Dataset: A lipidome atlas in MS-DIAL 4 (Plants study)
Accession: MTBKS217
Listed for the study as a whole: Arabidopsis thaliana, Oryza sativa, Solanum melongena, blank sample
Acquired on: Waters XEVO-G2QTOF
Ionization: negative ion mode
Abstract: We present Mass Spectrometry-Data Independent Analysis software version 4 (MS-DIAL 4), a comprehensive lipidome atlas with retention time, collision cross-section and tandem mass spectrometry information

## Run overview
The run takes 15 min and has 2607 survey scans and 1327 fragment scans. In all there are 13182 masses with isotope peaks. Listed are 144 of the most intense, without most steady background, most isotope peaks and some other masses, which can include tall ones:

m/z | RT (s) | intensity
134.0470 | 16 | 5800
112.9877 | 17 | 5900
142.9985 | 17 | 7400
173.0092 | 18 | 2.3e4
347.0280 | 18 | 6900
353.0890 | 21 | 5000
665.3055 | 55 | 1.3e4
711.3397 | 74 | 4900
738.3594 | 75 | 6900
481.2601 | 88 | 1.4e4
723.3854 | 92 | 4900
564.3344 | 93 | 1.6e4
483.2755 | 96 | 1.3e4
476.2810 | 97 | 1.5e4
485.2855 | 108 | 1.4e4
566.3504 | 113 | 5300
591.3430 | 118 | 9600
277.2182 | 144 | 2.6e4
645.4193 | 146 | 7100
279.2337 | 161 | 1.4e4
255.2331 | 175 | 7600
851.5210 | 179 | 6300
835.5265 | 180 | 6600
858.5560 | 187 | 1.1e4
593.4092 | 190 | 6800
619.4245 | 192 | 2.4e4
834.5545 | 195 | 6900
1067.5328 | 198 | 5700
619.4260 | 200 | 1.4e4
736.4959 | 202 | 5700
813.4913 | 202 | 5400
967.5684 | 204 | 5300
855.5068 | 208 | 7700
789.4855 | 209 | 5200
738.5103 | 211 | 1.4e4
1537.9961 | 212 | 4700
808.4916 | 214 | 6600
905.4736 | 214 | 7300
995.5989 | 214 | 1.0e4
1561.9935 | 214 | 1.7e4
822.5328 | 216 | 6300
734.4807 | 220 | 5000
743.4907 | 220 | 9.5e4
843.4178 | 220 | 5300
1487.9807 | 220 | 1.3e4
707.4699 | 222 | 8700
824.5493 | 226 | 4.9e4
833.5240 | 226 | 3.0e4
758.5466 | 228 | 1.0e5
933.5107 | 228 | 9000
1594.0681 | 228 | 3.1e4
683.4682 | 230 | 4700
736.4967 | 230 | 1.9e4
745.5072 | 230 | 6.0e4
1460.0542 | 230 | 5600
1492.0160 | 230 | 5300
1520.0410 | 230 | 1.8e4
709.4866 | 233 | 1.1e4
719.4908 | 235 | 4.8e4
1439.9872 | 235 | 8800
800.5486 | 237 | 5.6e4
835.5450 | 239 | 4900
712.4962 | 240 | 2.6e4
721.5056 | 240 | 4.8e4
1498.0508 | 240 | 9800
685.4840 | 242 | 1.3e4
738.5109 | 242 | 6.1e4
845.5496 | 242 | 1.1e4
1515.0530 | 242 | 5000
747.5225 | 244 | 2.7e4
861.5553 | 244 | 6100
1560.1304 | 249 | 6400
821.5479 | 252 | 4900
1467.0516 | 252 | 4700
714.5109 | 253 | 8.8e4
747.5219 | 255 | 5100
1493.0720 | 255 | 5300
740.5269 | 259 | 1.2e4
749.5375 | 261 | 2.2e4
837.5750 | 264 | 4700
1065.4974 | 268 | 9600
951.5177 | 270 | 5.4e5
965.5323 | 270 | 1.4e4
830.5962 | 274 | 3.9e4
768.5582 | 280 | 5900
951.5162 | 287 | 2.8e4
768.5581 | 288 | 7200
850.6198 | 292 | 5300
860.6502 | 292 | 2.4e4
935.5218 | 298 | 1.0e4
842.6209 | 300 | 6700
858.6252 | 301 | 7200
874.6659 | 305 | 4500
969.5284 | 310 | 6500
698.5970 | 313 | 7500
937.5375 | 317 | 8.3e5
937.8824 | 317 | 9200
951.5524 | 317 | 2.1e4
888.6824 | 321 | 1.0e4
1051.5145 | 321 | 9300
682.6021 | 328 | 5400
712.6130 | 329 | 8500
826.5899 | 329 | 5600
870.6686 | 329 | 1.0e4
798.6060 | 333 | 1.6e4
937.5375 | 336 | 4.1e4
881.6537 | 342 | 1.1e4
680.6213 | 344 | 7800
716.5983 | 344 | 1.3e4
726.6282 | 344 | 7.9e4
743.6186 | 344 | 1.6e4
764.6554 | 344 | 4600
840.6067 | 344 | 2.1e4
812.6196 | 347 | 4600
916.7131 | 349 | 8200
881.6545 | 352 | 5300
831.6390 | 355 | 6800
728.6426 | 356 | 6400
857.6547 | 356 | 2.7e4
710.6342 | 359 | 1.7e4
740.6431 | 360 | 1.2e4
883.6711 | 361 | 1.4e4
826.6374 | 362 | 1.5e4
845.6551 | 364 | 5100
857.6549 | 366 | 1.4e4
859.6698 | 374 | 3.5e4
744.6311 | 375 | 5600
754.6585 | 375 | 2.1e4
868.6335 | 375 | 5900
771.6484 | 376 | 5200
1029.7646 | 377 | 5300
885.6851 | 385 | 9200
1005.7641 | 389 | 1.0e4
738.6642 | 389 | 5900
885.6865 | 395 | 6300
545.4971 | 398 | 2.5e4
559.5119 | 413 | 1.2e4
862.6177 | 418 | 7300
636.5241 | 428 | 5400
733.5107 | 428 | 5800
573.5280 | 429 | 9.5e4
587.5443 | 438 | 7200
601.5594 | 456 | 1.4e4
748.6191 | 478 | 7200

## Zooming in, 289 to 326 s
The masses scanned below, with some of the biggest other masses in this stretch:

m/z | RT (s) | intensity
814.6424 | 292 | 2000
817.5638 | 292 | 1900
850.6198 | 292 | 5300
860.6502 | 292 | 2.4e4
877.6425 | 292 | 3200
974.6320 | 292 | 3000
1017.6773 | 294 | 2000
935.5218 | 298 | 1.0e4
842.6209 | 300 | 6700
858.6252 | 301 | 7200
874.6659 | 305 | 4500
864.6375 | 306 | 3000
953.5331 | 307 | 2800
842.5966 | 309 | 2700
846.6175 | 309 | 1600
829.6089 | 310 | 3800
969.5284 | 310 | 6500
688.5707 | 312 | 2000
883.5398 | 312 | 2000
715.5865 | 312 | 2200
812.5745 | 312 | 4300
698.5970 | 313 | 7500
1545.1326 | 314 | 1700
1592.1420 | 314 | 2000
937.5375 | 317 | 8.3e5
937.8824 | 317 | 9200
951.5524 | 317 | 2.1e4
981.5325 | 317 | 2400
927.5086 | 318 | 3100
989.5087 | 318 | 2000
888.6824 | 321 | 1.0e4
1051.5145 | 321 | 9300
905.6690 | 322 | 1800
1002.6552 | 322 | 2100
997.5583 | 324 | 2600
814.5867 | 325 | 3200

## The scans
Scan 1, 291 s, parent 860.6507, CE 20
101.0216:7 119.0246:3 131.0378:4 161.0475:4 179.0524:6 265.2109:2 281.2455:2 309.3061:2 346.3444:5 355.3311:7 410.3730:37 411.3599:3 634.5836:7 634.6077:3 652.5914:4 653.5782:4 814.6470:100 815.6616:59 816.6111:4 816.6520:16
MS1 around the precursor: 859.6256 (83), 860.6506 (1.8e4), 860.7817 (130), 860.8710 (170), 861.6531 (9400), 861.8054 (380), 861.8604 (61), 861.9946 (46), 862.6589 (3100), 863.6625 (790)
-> The ion is C47H90NO12-. A better scan would help confirm this.

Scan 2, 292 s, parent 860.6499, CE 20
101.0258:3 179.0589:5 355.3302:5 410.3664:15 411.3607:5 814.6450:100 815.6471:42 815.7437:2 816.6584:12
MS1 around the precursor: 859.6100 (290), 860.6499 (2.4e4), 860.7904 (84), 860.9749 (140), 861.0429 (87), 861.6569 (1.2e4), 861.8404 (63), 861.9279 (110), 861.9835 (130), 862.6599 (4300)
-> The ion is C47H90NO12-. Class: Sphingolipids.
Peaks:
410.3664 C25H48NO3-
814.6450 C46H88NO10- (CH2O2 lost)
816.6584 C46H90NO10- (CO2 lost)

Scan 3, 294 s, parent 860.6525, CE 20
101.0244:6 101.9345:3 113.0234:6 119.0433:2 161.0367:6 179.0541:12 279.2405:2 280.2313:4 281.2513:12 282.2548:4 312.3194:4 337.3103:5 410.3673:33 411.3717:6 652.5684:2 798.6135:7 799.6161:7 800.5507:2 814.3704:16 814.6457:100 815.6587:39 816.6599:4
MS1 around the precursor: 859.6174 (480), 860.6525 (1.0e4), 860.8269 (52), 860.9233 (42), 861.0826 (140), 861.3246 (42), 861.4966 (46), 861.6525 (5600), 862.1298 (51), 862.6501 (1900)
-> The ion is C47H90NO12-. A better scan would help confirm this.

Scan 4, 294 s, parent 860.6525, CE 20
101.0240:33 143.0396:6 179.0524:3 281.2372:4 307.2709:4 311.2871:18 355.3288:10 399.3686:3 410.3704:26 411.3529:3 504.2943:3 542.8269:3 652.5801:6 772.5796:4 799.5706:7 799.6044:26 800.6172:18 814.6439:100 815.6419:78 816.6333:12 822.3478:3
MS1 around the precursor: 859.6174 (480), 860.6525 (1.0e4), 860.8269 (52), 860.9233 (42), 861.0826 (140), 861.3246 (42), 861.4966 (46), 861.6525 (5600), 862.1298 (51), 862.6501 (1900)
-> The ion is C47H90NO12-.

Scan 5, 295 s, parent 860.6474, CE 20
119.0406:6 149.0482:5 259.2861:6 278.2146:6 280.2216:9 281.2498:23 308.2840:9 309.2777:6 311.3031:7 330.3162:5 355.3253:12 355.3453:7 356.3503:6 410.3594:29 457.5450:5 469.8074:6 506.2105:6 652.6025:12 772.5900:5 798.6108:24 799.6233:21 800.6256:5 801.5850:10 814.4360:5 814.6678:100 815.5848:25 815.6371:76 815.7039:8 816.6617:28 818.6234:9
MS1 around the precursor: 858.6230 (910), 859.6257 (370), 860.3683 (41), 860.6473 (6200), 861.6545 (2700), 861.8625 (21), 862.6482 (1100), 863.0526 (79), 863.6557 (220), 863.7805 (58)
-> The ion is C47H90NO12-. A better scan would help confirm this. Some main peaks are unassigned, so the spectrum may be mixed.

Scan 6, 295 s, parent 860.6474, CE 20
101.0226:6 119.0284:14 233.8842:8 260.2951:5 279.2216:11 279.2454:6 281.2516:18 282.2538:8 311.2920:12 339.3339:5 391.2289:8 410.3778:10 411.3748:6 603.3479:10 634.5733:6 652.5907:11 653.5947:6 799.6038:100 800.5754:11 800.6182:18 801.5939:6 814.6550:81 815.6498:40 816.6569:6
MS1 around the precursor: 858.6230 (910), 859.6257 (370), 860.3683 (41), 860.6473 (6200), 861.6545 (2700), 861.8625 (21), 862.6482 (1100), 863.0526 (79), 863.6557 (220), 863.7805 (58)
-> Tentative composition C47H90NO12-. A better scan would help confirm this.

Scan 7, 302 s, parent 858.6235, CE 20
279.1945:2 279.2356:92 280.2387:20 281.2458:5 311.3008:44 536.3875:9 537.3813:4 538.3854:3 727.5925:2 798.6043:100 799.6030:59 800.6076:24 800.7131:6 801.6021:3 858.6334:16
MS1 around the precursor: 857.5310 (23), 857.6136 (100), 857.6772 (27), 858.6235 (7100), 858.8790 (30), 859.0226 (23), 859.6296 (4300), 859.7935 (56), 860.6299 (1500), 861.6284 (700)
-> The ion is C47H89NO10P-. A better scan would help confirm this.

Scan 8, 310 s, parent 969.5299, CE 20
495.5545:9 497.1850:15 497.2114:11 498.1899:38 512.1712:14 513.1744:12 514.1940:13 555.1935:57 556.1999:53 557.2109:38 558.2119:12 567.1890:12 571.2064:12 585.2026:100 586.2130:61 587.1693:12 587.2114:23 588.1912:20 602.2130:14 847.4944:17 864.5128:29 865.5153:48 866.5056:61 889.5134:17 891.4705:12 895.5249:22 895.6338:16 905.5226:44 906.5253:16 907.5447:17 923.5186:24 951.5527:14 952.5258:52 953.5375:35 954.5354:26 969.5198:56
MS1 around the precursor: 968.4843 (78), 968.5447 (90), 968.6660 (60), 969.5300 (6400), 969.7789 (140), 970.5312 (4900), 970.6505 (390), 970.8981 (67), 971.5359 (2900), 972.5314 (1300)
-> Losses from the precursor: CH2O2 to 923.5186, C2H2O3 to 895.5249. No confident formula. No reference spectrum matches.

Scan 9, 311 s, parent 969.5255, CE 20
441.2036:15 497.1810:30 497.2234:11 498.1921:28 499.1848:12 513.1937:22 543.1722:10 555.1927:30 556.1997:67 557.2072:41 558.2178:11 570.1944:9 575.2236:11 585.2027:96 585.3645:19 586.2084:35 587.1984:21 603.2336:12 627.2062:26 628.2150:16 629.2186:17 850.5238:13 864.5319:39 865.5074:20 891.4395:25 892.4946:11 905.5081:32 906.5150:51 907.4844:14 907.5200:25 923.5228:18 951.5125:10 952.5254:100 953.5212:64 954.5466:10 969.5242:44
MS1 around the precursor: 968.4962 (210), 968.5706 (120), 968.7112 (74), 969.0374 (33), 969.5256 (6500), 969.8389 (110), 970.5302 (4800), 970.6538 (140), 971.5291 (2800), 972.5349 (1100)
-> Losses from the precursor: H2O to 951.5125, CH2O2 + H2O to 905.5081. No confident formula. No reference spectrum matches.

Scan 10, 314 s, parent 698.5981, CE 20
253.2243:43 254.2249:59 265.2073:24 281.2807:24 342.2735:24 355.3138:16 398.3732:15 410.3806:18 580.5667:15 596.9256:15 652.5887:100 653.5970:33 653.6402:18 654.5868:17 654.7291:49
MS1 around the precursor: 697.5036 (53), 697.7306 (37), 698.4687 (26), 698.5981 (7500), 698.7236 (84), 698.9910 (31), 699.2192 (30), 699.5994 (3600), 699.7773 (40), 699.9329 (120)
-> The ion is C41H80NO7-.

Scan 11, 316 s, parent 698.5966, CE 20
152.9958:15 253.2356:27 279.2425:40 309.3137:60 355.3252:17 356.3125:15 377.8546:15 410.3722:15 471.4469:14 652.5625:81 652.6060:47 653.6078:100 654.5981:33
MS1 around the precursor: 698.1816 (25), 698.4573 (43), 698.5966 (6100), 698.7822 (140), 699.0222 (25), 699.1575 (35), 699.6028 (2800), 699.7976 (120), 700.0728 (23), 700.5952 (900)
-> Tentative composition C41H80NO7-. A better scan would help confirm this.

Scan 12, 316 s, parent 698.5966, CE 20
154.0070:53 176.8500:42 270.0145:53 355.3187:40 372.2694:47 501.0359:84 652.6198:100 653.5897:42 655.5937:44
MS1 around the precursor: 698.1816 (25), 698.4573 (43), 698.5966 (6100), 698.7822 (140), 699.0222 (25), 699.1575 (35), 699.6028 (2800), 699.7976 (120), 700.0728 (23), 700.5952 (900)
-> Tentative composition C41H80NO7-. A better scan would help confirm this. Some main peaks are unassigned, so the spectrum may be mixed.

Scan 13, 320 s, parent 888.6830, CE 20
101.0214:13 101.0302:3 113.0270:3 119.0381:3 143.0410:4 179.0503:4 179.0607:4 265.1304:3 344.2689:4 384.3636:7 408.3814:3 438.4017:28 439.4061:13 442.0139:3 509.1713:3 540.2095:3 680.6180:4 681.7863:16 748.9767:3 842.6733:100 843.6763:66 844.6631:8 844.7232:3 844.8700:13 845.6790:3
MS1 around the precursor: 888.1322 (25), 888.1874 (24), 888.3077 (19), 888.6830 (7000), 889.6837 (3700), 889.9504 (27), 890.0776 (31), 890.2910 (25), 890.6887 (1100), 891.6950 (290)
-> The ion is C49H94NO12-. A better scan would help confirm this.

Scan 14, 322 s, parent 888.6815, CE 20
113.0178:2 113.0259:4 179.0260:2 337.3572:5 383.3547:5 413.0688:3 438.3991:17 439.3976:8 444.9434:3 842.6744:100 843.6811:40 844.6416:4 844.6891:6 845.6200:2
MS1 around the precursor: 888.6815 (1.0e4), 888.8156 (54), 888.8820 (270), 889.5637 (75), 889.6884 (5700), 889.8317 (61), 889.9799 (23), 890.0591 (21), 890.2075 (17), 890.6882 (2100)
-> The ion is C49H94NO12-. Class: Sphingolipids. A better scan would help confirm this.
Peaks:
383.3547 C24H47O3-
842.6744 C48H92NO10- (CH2O2 lost)
844.6891 C48H94NO10- (CO2 lost)

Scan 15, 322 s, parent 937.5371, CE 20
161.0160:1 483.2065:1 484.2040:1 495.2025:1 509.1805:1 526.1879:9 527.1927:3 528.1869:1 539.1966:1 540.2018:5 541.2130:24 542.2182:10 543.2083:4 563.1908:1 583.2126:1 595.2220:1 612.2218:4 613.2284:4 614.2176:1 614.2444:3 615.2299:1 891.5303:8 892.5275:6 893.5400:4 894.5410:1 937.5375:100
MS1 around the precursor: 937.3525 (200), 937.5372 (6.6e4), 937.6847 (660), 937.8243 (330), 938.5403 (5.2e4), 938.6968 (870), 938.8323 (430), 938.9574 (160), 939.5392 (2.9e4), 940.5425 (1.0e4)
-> Losses from the precursor: CO2 to 893.5400, CH2O2 to 891.5303. No confident formula. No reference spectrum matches.

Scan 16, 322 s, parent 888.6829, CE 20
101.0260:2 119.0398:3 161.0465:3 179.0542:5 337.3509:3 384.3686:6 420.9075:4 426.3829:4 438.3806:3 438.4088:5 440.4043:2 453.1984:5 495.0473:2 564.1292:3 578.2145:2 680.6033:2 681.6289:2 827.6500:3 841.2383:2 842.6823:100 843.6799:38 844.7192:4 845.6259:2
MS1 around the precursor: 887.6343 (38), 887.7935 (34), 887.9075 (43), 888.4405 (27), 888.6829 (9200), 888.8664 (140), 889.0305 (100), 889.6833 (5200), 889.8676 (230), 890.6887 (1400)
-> The ion is C49H94NO12-.

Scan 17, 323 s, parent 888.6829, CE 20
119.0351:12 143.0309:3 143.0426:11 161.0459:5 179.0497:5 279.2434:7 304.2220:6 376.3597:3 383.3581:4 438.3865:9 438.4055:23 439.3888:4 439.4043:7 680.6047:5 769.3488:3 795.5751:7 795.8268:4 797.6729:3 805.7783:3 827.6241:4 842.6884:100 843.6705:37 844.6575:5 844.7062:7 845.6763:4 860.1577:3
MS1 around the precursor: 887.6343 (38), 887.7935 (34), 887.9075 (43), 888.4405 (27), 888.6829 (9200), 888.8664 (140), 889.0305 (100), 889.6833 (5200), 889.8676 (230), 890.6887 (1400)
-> The ion is C49H94NO12-.

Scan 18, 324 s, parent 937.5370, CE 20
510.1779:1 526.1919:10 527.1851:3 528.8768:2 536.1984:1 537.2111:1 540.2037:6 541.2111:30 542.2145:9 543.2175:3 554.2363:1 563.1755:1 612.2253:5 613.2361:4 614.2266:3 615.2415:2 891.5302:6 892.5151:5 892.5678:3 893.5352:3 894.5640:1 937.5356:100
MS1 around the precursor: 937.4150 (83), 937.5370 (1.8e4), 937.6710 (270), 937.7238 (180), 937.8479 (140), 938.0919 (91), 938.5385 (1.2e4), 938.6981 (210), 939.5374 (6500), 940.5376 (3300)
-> Losses from the precursor: CH3NO to 892.5151, CH2O2 to 891.5302. No confident formula. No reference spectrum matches.

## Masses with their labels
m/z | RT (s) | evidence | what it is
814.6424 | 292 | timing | probably [M-H]- of the molecule that gives 860.6502 (C46H89NO10)
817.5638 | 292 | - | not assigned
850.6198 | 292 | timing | probably [M+Cl]- of the molecule that gives 860.6502 (C46H89NO10)
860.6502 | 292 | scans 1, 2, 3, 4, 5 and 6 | probably C47H90NO12-, which with 814.6424, 850.6198 and 877.6425 fits [M+HCOO]- of C46H89NO10
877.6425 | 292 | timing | probably [M+NO3]- of the molecule that gives 860.6502 (C46H89NO10)
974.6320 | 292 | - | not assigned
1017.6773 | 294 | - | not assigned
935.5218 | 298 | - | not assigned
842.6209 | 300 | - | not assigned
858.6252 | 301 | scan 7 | probably C47H89NO10P-
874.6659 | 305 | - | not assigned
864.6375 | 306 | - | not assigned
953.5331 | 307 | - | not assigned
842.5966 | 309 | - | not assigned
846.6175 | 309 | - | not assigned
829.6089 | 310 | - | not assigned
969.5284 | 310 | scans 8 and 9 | not assigned
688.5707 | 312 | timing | probably [M+Cl]- of the molecule that gives 698.5970 (C40H79NO5)
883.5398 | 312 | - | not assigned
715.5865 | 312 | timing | probably [M+NO3]- of the molecule that gives 698.5970 (C40H79NO5)
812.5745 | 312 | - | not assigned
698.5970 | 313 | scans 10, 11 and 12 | probably C41H80NO7-, which with 688.5707 and 715.5865 fits [M+HCOO]- of C40H79NO5
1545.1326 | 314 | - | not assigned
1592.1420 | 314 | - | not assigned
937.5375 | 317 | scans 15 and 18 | not assigned
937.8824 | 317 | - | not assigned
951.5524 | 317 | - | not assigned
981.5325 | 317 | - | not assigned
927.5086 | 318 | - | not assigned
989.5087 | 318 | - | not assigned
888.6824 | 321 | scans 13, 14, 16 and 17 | probably C49H94NO12-
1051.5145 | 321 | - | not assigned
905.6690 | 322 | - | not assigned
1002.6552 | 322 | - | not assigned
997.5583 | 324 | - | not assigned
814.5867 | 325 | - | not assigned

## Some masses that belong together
- At 292 s, 4 masses probably come from one molecule, C46H89NO10: 860.6502 [M+HCOO]-, 814.6424 [M-H]-, 850.6198 [M+Cl]- and 877.6425 [M+NO3]-.
- At 313 s, 3 masses probably come from one molecule, C40H79NO5: 698.5970 [M+HCOO]-, 688.5707 [M+Cl]- and 715.5865 [M+NO3]-.